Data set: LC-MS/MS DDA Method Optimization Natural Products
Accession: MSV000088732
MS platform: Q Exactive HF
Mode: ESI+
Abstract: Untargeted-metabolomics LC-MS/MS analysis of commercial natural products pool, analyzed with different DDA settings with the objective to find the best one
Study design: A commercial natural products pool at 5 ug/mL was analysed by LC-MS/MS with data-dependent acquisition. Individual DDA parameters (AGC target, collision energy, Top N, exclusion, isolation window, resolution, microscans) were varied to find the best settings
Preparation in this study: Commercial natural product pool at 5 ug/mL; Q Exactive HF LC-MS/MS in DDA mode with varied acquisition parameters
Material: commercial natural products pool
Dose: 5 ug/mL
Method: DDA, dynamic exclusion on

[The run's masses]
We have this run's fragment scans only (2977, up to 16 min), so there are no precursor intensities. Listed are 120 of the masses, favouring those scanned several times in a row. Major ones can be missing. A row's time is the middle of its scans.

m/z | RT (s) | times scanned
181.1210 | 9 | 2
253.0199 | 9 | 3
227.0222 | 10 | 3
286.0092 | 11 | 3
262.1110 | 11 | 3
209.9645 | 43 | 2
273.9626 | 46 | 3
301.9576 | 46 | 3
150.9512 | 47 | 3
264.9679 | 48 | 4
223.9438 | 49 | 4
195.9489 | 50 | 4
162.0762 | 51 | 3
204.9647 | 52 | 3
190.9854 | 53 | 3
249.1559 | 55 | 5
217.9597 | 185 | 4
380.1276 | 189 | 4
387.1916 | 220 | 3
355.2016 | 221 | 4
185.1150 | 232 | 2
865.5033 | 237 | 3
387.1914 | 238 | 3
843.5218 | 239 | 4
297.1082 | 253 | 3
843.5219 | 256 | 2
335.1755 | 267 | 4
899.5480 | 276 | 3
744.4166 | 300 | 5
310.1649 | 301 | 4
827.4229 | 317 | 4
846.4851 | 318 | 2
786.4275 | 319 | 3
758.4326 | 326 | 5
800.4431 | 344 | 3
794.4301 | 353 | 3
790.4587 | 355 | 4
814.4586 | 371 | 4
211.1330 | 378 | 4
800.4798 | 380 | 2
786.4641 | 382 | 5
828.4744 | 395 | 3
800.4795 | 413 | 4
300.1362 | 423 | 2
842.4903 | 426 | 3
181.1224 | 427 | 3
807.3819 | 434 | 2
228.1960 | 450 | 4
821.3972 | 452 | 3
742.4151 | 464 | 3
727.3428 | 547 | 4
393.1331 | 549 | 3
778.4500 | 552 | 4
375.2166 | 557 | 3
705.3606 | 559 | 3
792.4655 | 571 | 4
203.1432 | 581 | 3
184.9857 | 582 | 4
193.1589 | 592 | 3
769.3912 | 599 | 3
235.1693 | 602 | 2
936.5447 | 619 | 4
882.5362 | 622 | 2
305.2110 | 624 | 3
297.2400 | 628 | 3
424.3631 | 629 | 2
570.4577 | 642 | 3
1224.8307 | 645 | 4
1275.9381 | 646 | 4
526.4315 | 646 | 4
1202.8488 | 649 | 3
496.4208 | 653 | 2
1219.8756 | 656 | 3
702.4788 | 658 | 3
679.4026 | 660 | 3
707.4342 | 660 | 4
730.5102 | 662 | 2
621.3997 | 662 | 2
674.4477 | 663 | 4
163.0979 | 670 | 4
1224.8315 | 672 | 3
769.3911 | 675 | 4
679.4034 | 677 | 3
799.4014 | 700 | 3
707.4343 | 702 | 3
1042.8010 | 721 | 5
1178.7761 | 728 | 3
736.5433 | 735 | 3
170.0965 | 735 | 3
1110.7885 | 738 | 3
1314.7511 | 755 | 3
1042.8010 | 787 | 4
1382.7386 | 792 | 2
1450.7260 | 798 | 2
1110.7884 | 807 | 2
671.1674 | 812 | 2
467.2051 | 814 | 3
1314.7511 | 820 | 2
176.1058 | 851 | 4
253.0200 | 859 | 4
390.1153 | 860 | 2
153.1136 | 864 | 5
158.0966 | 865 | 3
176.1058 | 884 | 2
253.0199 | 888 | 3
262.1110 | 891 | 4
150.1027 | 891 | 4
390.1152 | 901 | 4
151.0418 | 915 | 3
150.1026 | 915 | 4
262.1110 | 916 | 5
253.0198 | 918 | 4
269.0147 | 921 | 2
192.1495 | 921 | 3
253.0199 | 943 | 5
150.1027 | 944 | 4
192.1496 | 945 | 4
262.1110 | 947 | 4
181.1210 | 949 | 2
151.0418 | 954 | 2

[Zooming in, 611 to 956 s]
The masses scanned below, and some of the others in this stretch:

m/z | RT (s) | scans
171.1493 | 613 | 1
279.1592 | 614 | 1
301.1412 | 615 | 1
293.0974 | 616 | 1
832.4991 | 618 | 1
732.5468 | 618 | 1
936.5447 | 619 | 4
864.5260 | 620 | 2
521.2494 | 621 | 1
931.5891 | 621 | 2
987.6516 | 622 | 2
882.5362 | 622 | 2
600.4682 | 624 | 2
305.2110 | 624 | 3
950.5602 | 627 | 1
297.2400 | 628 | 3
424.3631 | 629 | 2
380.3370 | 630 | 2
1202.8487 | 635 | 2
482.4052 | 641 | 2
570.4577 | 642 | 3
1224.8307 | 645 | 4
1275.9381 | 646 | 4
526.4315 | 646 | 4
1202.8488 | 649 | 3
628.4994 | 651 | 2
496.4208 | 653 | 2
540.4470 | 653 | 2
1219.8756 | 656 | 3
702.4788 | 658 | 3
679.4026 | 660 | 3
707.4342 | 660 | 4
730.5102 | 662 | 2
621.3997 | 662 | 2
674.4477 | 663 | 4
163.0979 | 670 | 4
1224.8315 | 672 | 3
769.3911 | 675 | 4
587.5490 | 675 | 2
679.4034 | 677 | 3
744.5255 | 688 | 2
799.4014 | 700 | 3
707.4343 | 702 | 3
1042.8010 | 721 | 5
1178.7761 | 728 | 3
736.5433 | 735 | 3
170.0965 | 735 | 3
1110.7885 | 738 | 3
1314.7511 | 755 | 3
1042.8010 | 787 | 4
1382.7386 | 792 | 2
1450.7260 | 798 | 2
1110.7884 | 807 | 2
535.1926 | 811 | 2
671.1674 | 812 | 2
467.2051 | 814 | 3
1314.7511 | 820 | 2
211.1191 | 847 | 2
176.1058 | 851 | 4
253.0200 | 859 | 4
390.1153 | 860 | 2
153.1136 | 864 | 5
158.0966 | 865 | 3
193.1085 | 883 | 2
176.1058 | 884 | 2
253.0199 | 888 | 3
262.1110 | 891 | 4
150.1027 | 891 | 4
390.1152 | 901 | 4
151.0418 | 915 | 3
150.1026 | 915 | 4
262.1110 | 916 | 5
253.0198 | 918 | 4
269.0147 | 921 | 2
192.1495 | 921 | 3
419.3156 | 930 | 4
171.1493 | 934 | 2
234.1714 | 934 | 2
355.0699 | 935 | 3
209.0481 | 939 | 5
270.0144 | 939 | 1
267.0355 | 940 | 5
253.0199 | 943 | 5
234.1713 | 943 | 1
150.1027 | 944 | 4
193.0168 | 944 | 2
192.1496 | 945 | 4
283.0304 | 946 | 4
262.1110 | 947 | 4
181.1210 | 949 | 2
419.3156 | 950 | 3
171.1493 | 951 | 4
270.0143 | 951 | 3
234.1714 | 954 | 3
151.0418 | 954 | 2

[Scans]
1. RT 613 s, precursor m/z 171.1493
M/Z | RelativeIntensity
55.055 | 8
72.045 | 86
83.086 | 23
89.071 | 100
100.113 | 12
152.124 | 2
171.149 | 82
Ion C9H19N2O+, likely [M+H]+ of C9H18N2O; structure open.
Peaks: m/z 171.149 C9H19N2O+ precursor; m/z 100.113 C6H14N+ (C3H5NO lost); m/z 89.071 C3H9N2O+ (C6H10 lost); m/z 83.086 C6H11+ (C3H8N2O lost); m/z 72.045 C3H6NO+ (C6H13N lost); m/z 55.055 C4H7+
Candidates for C9H18N2O [M+H]+, with the chance of each: 3-Cyclohexyl-1,1-dimethylurea, CN(C)C(=O)NC1CCCCC1, p=0.15; other, p=0.85

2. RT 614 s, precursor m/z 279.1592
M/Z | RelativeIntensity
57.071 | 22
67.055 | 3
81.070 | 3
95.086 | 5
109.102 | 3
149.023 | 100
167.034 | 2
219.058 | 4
[M+H]+ of C16H22O4; probably Dibutyl phthalate, CCCCOC(=O)c1ccccc1C(=O)OCCCC or a near isomer. Class: Benzene and substituted derivatives.
Peaks: m/z 149.023 C8H5O3+; m/z 95.086 C7H11+; m/z 57.071 C4H9+

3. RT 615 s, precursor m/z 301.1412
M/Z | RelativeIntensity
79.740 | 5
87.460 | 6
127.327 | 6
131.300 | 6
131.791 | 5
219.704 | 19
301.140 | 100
Elutes with scan 2, and the two masses fit one molecule, C16H22O4, as [M+H]+ there and [M+Na]+ here. That would make the ion C16H22NaO4+.

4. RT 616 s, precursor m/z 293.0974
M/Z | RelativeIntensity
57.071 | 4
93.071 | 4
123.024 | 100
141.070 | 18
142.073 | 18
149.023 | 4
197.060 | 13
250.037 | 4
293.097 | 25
Ion C19H14FO2+, likely [M+H]+ of C19H13FO2; structure open. This scan alone may not settle the call.
Peaks: m/z 293.097 C19H14FO2+ precursor; m/z 197.060 C13H9O2+ (C6H5F lost); m/z 141.070 C11H9+; m/z 123.024 C7H4FO+
Candidates for C19H13FO2 [M+H]+, with the chance of each: (2-fluorophenyl)-(4-phenoxyphenyl)methanone, O=C(c1ccc(Oc2ccccc2)cc1)c1ccccc1F, p=0.12; (4-fluorophenyl)-(4-phenoxyphenyl)methanone, O=C(c1ccc(F)cc1)c1ccc(Oc2ccccc2)cc1, p=0.04; other, p=0.84

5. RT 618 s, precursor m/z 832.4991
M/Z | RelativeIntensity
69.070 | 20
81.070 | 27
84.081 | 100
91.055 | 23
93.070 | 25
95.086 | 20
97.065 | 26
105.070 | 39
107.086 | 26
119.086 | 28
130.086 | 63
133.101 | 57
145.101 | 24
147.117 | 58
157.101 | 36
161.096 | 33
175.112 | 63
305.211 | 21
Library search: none. No confident formula. By mass alone: 157.101 C12H13+, 147.117 C11H15+, 145.101 C11H13+, 133.101 C10H13+, 130.086 C6H12NO2+, 119.086 C9H11+, 107.086 C8H11+, 105.070 C8H9+, 97.065 C6H9O+, 95.086 C7H11+, 93.070 C7H9+, 91.055 C7H7+, 84.081 C5H10N+, 81.070 C6H9+.

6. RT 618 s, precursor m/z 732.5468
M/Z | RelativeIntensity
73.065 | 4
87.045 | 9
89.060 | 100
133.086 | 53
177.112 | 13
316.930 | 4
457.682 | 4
Tentatively CCCCCCCCCCCCOCCOCCOCCOCCOCCOCCOCCOCCOCCOCCOCCOCCO or a related isomer (C36H74O13, [M+NH4]+).
Peaks: m/z 177.112 C8H17O4+; m/z 133.086 C6H13O3+; m/z 89.060 C4H9O2+; m/z 87.045 C4H7O2+; m/z 73.065 C4H9O+

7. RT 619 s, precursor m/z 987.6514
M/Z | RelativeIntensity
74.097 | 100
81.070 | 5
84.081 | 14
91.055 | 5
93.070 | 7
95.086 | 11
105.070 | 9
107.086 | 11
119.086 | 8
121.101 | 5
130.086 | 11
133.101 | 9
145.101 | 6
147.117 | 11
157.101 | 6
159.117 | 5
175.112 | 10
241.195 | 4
Tentatively CCOC1CCC(CC(C)C2CC(=O)C(C)C=C(C)C(OCC)C(OC)C(=O)C(C)CC(C)C=CC=CC=C(C)C(OC)CC3CCC(C)C(O)(O3)C(=O)C(=O)N3CCCCC3C(=O)O2)CC1OC or a related isomer (C55H87NO13, [M+NH4]+).
Peaks: m/z 241.195 C18H25+; m/z 175.112 C12H15O+; m/z 159.117 C12H15+; m/z 157.101 C12H13+; m/z 147.117 C11H15+; m/z 145.101 C11H13+; m/z 133.101 C10H13+; m/z 130.086 C6H12NO2+; m/z 121.101 C9H13+; m/z 119.086 C9H11+; m/z 107.086 C8H11+; m/z 105.070 C8H9+; m/z 95.086 C7H11+; m/z 93.070 C7H9+; m/z 91.055 C7H7+; m/z 84.081 C5H10N+; m/z 81.070 C6H9+; m/z 74.097 C4H12N+
Candidates for C55H87NO13 [M+NH4]+, with the chance of each: CCCCOC1CCC(CC(C)C2CC(=O)C(C)C=C(C)C(O)C(OC)C(=O)C(C)CC(C)C=CC=CC=C(C)C(OC)CC3CCC(C)C(O)(O3)C(=O)C(=O)N3CCCCC3C(=O)O2)CC1OC, p=0.06; CCOC1CCC(CC(C)C2CC(=O)C(C)C=C(C)C(OCC)C(OC)C(=O)C(C)CC(C)C=CC=CC=C(C)C(OC)CC3CCC(C)C(O)(O3)C(=O)C(=O)N3CCCCC3C(=O)O2)CC1OC, p=0.06; C=C1C(C)CC(C)C=CC=CC=C(C)C(OC)CC2CCC(C)C(O)(O2)C(=O)C(=O)N2CCCCC2C(=O)OC(C(C)CC2CCC(OCCOC)C(OC)C2)CC(=O)C(C)C=C(C)C(O)C1OC, p=0.05; CCCOC1CCC(CC(C)C2CC(=O)C(C)C=C(C)C(OC)C(OC)C(=O)C(C)CC(C)C=CC=CC=C(C)C(OC)CC3CCC(C)C(O)(O3)C(=O)C(=O)N3CCCCC3C(=O)O2)CC1OC, p=0.04; other, p=0.79

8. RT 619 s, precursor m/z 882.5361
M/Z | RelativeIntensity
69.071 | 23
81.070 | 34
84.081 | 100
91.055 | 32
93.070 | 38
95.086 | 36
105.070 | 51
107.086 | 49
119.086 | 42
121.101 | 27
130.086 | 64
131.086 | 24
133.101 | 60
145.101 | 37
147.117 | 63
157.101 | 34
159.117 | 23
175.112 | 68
Best ion formula, uncertain: C50H76NO12+.
Peaks: m/z 175.112 C12H15O+; m/z 159.117 C12H15+; m/z 157.101 C12H13+; m/z 147.117 C11H15+; m/z 145.101 C11H13+; m/z 133.101 C10H13+; m/z 131.086 C10H11+; m/z 130.086 C6H12NO2+; m/z 121.101 C9H13+; m/z 119.086 C9H11+; m/z 107.086 C8H11+; m/z 105.070 C8H9+; m/z 95.086 C7H11+; m/z 93.070 C7H9+; m/z 91.055 C7H7+; m/z 84.081 C5H10N+; m/z 81.070 C6H9+; m/z 69.071 C5H9+
Candidates, with the chance of each: COC1CC(CC(C)C2CC(=O)C(C)=CC(C)C(O)C(OC)C(=O)C(C)CC(C)C=CC=CC=C(C)C(O)CC3CCC(C)C(O)(O3)C(=O)C(=O)N3CCCCC3C(=O)O2)CCC1O as [M+H-H2O]+, p=0.18; COC1CC(CC(C)C2CC(=O)C(C)C=C(C)C(O)C(OC)C(=O)C(C)CC(C)C=CC=CC=C(C)C=CC3CCC(C)C(O)(O3)C(=O)C(=O)N3CCCCC3C(=O)O2)CCC1O as [M+H]+, p=0.05; 41-O-demethylrapamycin, COC1CC2CCC(C)C(O)(O2)C(=O)C(=O)N2CCCCC2C(=O)OC(C(C)CC2CCC(O)C(O)C2)CC(=O)C(C)C=C(C)C(O)C(OC)C(=O)C(C)CC(C)C=CC=CC=C1C as [M+H-H2O]+, p=0.03; other, p=0.74

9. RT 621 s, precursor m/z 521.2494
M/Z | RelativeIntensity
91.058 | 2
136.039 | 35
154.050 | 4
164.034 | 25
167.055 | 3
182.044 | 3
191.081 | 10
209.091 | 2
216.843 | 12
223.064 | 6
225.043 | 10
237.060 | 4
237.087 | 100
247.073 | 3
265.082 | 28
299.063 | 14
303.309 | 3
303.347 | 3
[M+H]+ of C26H36N2O9; best candidate, uncertain: Antimycin A3, CCCCC1C(=O)OC(C)C(NC(=O)c2cccc(NC=O)c2O)C(=O)OC(C)C1OC(=O)CC(C)C.
Peaks: m/z 265.082 C12H13N2O5+; m/z 237.087 C11H13N2O4+; m/z 191.081 C10H11N2O2+; m/z 164.034 C8H6NO3+; m/z 154.050 C7H8NO3+; m/z 136.039 C7H6NO2+
Candidates for C26H36N2O9 [M+H]+, with the chance of each: Antimycin A3, CCCCC1C(=O)OC(C)C(NC(=O)c2cccc(NC=O)c2O)C(=O)OC(C)C1OC(=O)CC(C)C, p=0.68; Antimycin A3a 2'R-epimer, CCCCC1C(=O)OC(C)C(NC(=O)c2cccc(NC=O)c2O)C(=O)OC(C)C1OC(=O)C(C)CC, p=0.07; other, p=0.25

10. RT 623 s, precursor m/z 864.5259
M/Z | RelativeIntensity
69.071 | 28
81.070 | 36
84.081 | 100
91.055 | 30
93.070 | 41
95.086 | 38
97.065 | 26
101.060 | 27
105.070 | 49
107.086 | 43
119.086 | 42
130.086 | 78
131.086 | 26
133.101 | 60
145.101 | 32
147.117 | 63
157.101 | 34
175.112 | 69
Best ion formula, uncertain: C50H74NO11+.
Peaks: m/z 175.112 C12H15O+; m/z 157.101 C12H13+; m/z 147.117 C11H15+; m/z 145.101 C11H13+; m/z 133.101 C10H13+; m/z 131.086 C10H11+; m/z 130.086 C6H12NO2+; m/z 119.086 C9H11+; m/z 107.086 C8H11+; m/z 105.070 C8H9+; m/z 101.060 C5H9O2+; m/z 97.065 C6H9O+; m/z 95.086 C7H11+; m/z 93.070 C7H9+; m/z 91.055 C7H7+; m/z 84.081 C5H10N+; m/z 81.070 C6H9+; m/z 69.071 C5H9+
Candidates for C50H77NO13 [M+H-2H2O]+, with the chance of each: COC1CC(CC(C)C2CC(=O)C(C)C=C(C)C(O)C(OC)C(=O)C(C)CC(C)C=CC=CC=C(C)C(O)CC3CCC(C)C(O)(O3)C(=O)C(=O)N3CCCCC3C(=O)O2)CCC1O, p=0.17; 41-O-demethylrapamycin, COC1CC2CCC(C)C(O)(O2)C(=O)C(=O)N2CCCCC2C(=O)OC(C(C)CC2CCC(O)C(O)C2)CC(=O)C(C)C=C(C)C(O)C(OC)C(=O)C(C)CC(C)C=CC=CC=C1C, p=0.03; other, p=0.80

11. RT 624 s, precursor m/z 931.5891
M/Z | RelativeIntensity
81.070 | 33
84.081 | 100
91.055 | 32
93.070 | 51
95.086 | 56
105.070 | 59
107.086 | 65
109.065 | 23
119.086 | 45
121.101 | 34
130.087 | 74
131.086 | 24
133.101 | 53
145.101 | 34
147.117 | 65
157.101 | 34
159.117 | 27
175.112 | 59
[M+NH4]+ of C51H79NO13, probably Rapamycin, COC1CC2CCC(C)C(O)(O2)C(=O)C(=O)N2CCCCC2C(=O)OC(C(C)CC2CCC(O)C(OC)C2)CC(=O)C(C)C=C(C)C(O)C(OC)C(=O)C(C)CC(C)C=CC=CC=C1C.
Peaks: m/z 175.112 C12H15O+; m/z 159.117 C12H15+; m/z 157.101 C12H13+; m/z 147.117 C11H15+; m/z 145.101 C11H13+; m/z 133.101 C10H13+; m/z 131.086 C10H11+; m/z 130.087 C6H12NO2+; m/z 121.101 C9H13+; m/z 119.086 C9H11+; m/z 109.065 C7H9O+; m/z 107.086 C8H11+; m/z 105.070 C8H9+; m/z 95.086 C7H11+; m/z 93.070 C7H9+; m/z 91.055 C7H7+; m/z 84.081 C5H10N+ tetrahydropyridinium (piperidine type); m/z 81.070 C6H9+
Candidates for C51H79NO13 [M+NH4]+, with the chance of each: Rapamycin, COC1CC2CCC(C)C(O)(O2)C(=O)C(=O)N2CCCCC2C(=O)OC(C(C)CC2CCC(O)C(OC)C2)CC(=O)C(C)C=C(C)C(O)C(OC)C(=O)C(C)CC(C)C=CC=CC=C1C, p=0.78; Seco Rapamycin, COC(CC1CCC(C)C(O)(C(=O)C(=O)N2CCCCC2C(=O)O)O1)C(C)=CC=CC=CC(C)CC(C)C(=O)C(OC)C(O)C(C)=CC(C)C(=O)C=CC(C)CC1CCC(O)C(OC)C1, p=0.04; other, p=0.18

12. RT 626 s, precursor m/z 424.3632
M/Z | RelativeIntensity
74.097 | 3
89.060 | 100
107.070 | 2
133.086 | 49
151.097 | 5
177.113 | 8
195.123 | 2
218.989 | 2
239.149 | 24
[M+NH4]+ of C22H46O6; probably Laureth-5, CCCCCCCCCCCCOCCOCCOCCOCCOCCO or a near isomer.
Peaks: m/z 239.149 C10H23O6+; m/z 151.097 C6H15O4+
Candidates for C22H46O6 [M+NH4]+, with the chance of each: Laureth-5, CCCCCCCCCCCCOCCOCCOCCOCCOCCO, p=0.48; CCCCCCCCCCC(C)OCCOCCOCCOCCOCCO, p=0.17; CCCCCCCCCC(CC)OCCOCCOCCOCCOCCO, p=0.09; CCCCCCCC(CCCC)OCCOCCOCCOCCOCCO, p=0.04; other, p=0.22

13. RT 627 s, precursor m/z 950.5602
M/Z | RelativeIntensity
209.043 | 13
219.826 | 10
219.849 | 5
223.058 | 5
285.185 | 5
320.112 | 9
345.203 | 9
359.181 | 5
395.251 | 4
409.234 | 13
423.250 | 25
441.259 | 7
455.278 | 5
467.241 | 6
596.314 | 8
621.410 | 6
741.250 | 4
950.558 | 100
Ion C52H81NNaO13+, likely [M+Na]+ of C52H81NO13; structure open.
Peaks: m/z 950.558 C52H81NNaO13+ precursor; m/z 467.241 C26H36NaO6+; m/z 455.278 C26H40NaO5+; m/z 441.259 C34H33+; m/z 423.250 C25H36NaO4+; m/z 285.185 C19H25O2+; m/z 223.058 C9H12NaO5+; m/z 209.043 C8H10NaO5+
Candidates for C52H81NO13 [M+Na]+, with the chance of each: C49-methyl rapamycin, CCOC1CC2CCC(C)C(O)(O2)C(=O)C(=O)N2CCCCC2C(=O)OC(C(C)CC2CCC(O)C(OC)C2)CC(=O)C(C)C=C(C)C(O)C(OC)C(=O)C(C)CC(C)C=CC=CC=C1C, p=0.08; COC1CC2CCC(C)C(O)(O2)C(=O)C(=O)N2CCCCC2C(=O)OC(C(C)CC2CCC(O)C(OC)C2)CC(=O)C(C)C=C(C)C(OC)C(OC)C(=O)C(C)CC(C)C=CC=CC=C1C, p=0.04; Homorapamycin A, CCC1CCC2CC(OC)C(C)=CC=CC=CC(C)CC(C)C(=O)C(OC)C(O)C(C)=CC(C)C(=O)CC(C(C)CC3CCC(O)C(OC)C3)OC(=O)C3CCCCN3C(=O)C(=O)C1(O)O2, p=0.04; Homorapamycin B, CCC1C=CC=CC=C(C)C(OC)CC2CCC(C)C(O)(O2)C(=O)C(=O)N2CCCCC2C(=O)OC(C(C)CC2CCC(O)C(OC)C2)CC(=O)C(C)C=C(C)C(O)C(OC)C(=O)C(C)C1, p=0.03; COC1CC2CCC(C)C(O)(O2)C(=O)C(=O)N2CCCCC2C(=O)OC(C(C)CC2CCC(O)C(OC)C2)CC(=O)C(C)=CC(C)C(O)C(OC)C(=O)C(C)CCC(C)C=CC=CC=C1C, p=0.03; other, p=0.78

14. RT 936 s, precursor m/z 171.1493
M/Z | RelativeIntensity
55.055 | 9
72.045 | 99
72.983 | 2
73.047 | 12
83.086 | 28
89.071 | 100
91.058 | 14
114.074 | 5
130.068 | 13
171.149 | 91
Ion C9H19N2O+, likely [M+H]+ of C9H18N2O; structure open.
Peaks: m/z 171.149 C9H19N2O+ precursor; m/z 89.071 C3H9N2O+ (C6H10 lost); m/z 83.086 C6H11+ (C3H8N2O lost); m/z 72.045 C3H6NO+ (C6H13N lost); m/z 55.055 C4H7+
Candidates for C9H18N2O [M+H]+, with the chance of each: 3-Cyclohexyl-1,1-dimethylurea, CN(C)C(=O)NC1CCCCC1, p=0.15; other, p=0.85

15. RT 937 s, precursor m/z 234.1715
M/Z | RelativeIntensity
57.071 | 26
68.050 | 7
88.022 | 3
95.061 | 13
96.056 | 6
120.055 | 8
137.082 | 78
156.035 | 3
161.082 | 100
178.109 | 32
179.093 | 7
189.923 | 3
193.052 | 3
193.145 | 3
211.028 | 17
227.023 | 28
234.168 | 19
Ion C12H20N5+, likely [M+H]+ of C12H19N5; structure open.
Peaks: m/z 178.109 C8H12N5+ (C4H8 lost); m/z 161.082 C8H9N4+ (C4H11N lost); m/z 137.082 C6H9N4+ (C6H11N lost); m/z 120.055 C6H6N3+; m/z 96.056 C4H6N3+; m/z 95.061 C5H7N2+; m/z 68.050 C4H6N+; m/z 57.071 C4H9+

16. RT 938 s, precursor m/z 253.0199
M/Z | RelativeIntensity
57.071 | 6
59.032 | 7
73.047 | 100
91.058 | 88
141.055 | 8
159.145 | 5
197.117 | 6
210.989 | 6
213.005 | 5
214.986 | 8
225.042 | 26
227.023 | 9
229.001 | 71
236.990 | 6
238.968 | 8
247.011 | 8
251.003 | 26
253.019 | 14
Reads as iron adduct ion (FeC7H17O4S+).

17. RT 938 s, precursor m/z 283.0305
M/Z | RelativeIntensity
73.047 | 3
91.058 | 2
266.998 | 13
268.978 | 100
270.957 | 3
Likely inorganic or metal-containing ion.

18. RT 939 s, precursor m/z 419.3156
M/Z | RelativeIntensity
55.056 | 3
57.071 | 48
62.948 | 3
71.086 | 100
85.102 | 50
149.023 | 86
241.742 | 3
Ion C26H43O4+, likely [M+H]+ of C26H42O4; structure open.
Peaks: m/z 149.023 C8H5O3+; m/z 85.102 C6H13+; m/z 71.086 C5H11+; m/z 57.071 C4H9+

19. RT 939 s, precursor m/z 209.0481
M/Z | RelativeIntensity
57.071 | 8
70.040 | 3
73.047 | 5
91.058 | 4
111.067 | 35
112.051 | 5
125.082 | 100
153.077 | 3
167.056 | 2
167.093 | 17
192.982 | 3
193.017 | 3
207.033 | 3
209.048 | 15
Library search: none. No confident formula. By mass alone: 111.067 C4H7N4+.

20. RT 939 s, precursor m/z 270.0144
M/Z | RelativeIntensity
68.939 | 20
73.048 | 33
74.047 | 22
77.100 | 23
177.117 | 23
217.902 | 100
Likely siloxane background ion. This scan alone may not settle the call.

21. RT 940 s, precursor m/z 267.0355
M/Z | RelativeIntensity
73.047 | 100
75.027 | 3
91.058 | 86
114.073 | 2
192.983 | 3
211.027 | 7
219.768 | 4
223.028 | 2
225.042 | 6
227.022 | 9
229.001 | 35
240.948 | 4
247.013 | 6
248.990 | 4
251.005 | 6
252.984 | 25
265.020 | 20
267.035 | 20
Likely metal adduct ion. This scan alone may not settle the call.

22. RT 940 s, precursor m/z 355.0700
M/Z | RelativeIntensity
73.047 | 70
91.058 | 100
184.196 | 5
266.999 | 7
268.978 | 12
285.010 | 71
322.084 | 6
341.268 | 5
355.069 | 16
Likely siloxane background ion.

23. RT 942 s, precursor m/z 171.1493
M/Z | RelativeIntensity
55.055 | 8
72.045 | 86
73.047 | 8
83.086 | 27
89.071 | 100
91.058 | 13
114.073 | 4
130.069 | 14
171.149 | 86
Ion C9H19N2O+, likely [M+H]+ of C9H18N2O; structure open.
Peaks: m/z 171.149 C9H19N2O+ precursor; m/z 89.071 C3H9N2O+ (C6H10 lost); m/z 83.086 C6H11+ (C3H8N2O lost); m/z 72.045 C3H6NO+ (C6H13N lost); m/z 55.055 C4H7+
Candidates for C9H18N2O [M+H]+, with the chance of each: 3-Cyclohexyl-1,1-dimethylurea, CN(C)C(=O)NC1CCCCC1, p=0.15; other, p=0.85

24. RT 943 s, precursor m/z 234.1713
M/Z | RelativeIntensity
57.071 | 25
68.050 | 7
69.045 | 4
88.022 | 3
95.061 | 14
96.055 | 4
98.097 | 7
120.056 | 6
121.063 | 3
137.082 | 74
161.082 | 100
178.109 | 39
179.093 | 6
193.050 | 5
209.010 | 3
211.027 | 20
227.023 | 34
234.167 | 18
Ion C12H20N5+, likely [M+H]+ of C12H19N5; structure open.
Peaks: m/z 178.109 C8H12N5+ (C4H8 lost); m/z 161.082 C8H9N4+ (C4H11N lost); m/z 137.082 C6H9N4+ (C6H11N lost); m/z 120.056 C6H6N3+; m/z 98.097 C6H12N+; m/z 95.061 C5H7N2+; m/z 69.045 C3H5N2+; m/z 68.050 C4H6N+; m/z 57.071 C4H9+

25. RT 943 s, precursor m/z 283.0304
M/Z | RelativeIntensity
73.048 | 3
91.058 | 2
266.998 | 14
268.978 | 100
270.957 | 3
Likely inorganic or metal-containing ion.

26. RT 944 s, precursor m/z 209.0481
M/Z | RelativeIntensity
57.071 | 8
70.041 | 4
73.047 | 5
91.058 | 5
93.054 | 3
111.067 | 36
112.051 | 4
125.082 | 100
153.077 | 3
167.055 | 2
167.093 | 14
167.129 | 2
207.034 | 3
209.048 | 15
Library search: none. No confident formula. By mass alone: 111.067 C4H7N4+.

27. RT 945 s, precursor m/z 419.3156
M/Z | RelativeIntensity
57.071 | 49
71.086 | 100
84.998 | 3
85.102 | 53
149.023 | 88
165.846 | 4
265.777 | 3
Ion C26H43O4+, likely [M+H]+ of C26H42O4; structure open. Class: Benzene and substituted derivatives.
Peaks: m/z 149.023 C8H5O3+; m/z 85.102 C6H13+; m/z 71.086 C5H11+; m/z 57.071 C4H9+

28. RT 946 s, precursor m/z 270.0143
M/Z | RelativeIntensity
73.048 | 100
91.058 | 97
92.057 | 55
Likely siloxane background ion. This scan alone may not settle the call.

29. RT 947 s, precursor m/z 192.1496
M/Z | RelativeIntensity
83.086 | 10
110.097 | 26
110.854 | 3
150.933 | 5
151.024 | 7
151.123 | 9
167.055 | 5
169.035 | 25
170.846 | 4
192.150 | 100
Best ion formula, uncertain: C11H18N3+.

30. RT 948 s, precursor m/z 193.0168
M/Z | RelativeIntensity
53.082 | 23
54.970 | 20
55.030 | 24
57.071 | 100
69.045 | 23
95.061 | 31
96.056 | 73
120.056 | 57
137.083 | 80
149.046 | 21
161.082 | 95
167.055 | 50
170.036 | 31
Reads as magnesium adduct ion (MgC8H9O2S+). This scan alone may not settle the call.

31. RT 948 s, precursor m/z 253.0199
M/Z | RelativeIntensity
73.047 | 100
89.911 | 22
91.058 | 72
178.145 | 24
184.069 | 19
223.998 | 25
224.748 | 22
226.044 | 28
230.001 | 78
Reads as iron adduct ion (FeC7H17O4S+). This scan alone may not settle the call.

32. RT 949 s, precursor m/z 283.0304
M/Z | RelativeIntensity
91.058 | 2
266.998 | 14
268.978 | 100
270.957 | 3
Likely inorganic or metal-containing ion.

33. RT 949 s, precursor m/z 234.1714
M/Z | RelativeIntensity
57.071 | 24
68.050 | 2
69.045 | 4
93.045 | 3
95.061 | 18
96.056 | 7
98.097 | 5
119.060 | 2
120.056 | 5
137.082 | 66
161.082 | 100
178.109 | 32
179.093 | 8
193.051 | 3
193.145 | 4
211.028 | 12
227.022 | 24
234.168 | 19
Ion C12H20N5+, likely [M+H]+ of C12H19N5; structure open.
Peaks: m/z 193.145 C10H17N4+ (C2H3N lost); m/z 178.109 C8H12N5+ (C4H8 lost); m/z 161.082 C8H9N4+ (C4H11N lost); m/z 137.082 C6H9N4+ (C6H11N lost); m/z 120.056 C6H6N3+; m/z 98.097 C6H12N+; m/z 96.056 C4H6N3+; m/z 95.061 C5H7N2+; m/z 57.071 C4H9+

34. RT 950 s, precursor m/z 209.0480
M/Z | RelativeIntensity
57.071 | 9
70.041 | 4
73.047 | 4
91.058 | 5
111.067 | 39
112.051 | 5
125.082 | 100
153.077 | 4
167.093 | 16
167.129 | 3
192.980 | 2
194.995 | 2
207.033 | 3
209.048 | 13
Likely metal adduct ion. This scan alone may not settle the call.

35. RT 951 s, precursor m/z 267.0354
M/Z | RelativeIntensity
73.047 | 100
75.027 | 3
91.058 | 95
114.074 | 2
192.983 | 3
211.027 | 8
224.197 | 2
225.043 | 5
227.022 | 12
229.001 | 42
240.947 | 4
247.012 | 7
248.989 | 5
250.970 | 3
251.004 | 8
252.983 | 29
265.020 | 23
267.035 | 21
Likely metal adduct ion. This scan alone may not settle the call.

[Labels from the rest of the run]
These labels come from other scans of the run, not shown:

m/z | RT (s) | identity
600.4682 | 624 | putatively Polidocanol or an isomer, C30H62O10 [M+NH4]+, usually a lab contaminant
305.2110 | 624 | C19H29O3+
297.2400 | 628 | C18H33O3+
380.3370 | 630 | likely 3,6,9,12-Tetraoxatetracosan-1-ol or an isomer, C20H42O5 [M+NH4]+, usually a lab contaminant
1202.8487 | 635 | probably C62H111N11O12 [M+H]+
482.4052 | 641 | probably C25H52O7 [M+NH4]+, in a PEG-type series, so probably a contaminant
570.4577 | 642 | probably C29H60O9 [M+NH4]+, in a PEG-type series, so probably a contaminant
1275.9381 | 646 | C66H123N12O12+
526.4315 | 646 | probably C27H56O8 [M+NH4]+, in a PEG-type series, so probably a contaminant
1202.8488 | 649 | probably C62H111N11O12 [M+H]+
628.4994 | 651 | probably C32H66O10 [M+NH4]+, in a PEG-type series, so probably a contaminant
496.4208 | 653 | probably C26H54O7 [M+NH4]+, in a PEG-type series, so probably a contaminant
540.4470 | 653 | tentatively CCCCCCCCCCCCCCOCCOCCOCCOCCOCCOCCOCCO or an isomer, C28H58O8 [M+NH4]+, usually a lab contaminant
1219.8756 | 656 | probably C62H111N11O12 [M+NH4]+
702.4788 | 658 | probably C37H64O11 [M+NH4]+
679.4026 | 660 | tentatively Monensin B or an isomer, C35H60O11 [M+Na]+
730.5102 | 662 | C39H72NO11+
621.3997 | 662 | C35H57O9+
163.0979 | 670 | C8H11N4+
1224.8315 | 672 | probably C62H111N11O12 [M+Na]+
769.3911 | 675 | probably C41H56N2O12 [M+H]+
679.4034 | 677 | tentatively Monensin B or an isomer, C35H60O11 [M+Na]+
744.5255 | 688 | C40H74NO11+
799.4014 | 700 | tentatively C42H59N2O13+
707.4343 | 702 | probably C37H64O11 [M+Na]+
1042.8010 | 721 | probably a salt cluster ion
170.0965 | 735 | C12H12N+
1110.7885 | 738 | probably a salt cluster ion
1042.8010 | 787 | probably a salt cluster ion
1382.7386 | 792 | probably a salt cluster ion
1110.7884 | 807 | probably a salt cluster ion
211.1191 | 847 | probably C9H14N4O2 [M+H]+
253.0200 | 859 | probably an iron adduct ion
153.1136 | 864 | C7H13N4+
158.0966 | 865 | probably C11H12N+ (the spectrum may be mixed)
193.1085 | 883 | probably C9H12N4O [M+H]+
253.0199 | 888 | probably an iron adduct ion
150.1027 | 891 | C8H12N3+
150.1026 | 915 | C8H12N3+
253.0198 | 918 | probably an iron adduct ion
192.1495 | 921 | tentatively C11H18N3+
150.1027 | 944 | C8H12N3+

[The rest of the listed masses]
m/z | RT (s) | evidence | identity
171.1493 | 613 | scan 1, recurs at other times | probably C9H18N2O [M+H]+ (perhaps background, or a peak's tail)
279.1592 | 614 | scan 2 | likely Dibutyl phthalate or an isomer, C16H22O4 [M+H]+, usually a lab contaminant
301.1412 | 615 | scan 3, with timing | probably [M+Na]+ of the molecule that gives 279.1592 (likely Dibutyl phthalate or an isomer), usually a lab contaminant
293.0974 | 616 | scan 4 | probably C19H13FO2 [M+H]+
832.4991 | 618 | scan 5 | unknown
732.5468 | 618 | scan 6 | tentatively CCCCCCCCCCCCOCCOCCOCCOCCOCCOCCOCCOCCOCCOCCOCCOCCO or an isomer, C36H74O13 [M+NH4]+, usually a lab contaminant
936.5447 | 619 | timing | probably [M+Na]+ of the molecule that gives 931.5891 (likely Rapamycin)
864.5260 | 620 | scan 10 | tentatively C50H74NO11+
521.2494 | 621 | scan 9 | tentatively Antimycin A3, C26H36N2O9 [M+H]+
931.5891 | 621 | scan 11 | likely Rapamycin, C51H79NO13 [M+NH4]+
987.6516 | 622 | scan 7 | tentatively CCOC1CCC(CC(C)C2CC(=O)C(C)C=C(C)C(OCC)C(OC)C(=O)C(C)CC(C)C=CC=CC=C(C)C(OC)CC3CCC(C)C(O)(O3)C(=O)C(=O)N3CCCCC3C(=O)O2)CC1OC or an isomer, C55H87NO13 [M+NH4]+
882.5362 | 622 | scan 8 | tentatively C50H76NO12+
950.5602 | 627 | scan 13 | probably C52H81NO13 [M+Na]+
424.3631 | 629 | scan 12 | likely Laureth-5 or an isomer, C22H46O6 [M+NH4]+, usually a lab contaminant
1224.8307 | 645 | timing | probably [M+Na]+ of the molecule that gives 1202.8488 (C62H111N11O12)
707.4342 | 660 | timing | probably [M+Na]+ of the molecule that gives 702.4788 (C37H64O11)
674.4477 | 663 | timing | probably [M+NH4]+ of the molecule that gives 679.4026 (tentatively Monensin B or an isomer)
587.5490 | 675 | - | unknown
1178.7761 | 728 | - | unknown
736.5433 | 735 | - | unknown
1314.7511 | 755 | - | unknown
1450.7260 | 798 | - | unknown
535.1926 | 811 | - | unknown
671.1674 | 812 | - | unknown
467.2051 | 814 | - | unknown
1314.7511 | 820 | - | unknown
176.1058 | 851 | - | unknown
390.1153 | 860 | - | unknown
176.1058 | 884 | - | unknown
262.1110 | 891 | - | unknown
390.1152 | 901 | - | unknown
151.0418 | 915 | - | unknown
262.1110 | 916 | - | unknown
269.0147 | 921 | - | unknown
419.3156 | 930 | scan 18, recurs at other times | probably C26H42O4 [M+H]+ (perhaps background, or a peak's tail)
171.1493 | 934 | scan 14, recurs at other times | probably C9H18N2O [M+H]+ (perhaps background, or a peak's tail)
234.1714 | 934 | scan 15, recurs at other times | probably C12H19N5 [M+H]+ (perhaps background, or a peak's tail)
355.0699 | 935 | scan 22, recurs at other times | probably a siloxane background ion (perhaps background, or a peak's tail)
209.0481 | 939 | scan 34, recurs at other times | probably a metal adduct ion (perhaps background, or a peak's tail)
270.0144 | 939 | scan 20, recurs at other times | probably a siloxane background ion (perhaps background, or a peak's tail)
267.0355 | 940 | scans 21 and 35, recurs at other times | probably a metal adduct ion (perhaps background, or a peak's tail)
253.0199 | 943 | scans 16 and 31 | probably an iron adduct ion
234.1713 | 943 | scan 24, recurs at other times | probably C12H19N5 [M+H]+ (perhaps background, or a peak's tail)
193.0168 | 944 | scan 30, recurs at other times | probably a magnesium adduct ion (perhaps background, or a peak's tail)
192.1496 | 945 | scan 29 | tentatively C11H18N3+
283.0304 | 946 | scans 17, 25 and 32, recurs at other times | probably an inorganic or metal-containing ion (perhaps background, or a peak's tail)
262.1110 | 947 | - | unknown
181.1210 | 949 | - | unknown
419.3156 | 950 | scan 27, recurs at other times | probably C26H42O4 [M+H]+ (perhaps background, or a peak's tail)
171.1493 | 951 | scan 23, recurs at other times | probably C9H18N2O [M+H]+ (perhaps background, or a peak's tail)
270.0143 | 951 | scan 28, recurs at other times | probably a siloxane background ion (perhaps background, or a peak's tail)
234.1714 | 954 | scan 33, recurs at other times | probably C12H19N5 [M+H]+ (perhaps background, or a peak's tail)
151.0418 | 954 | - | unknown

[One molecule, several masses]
- At 614 s, 2 masses probably come from one molecule, likely Dibutyl phthalate or an isomer (C16H22O4), usually a lab contaminant: 279.1592 [M+H]+ and 301.1412 [M+Na]+.
- At 621 s, 2 masses probably come from one molecule, likely Rapamycin (C51H79NO13): 931.5891 [M+NH4]+ and 936.5447 [M+Na]+.
- At 649 s, 2 masses probably come from one molecule, C62H111N11O12: 1202.8488 [M+H]+ and 1224.8307 [M+Na]+.
- At 658 s, 2 masses probably come from one molecule, C37H64O11: 702.4788 [M+NH4]+ and 707.4342 [M+Na]+.
- At 660 s, 2 masses probably come from one molecule, tentatively Monensin B or an isomer (C35H60O11): 679.4026 [M+Na]+ and 674.4477 [M+NH4]+.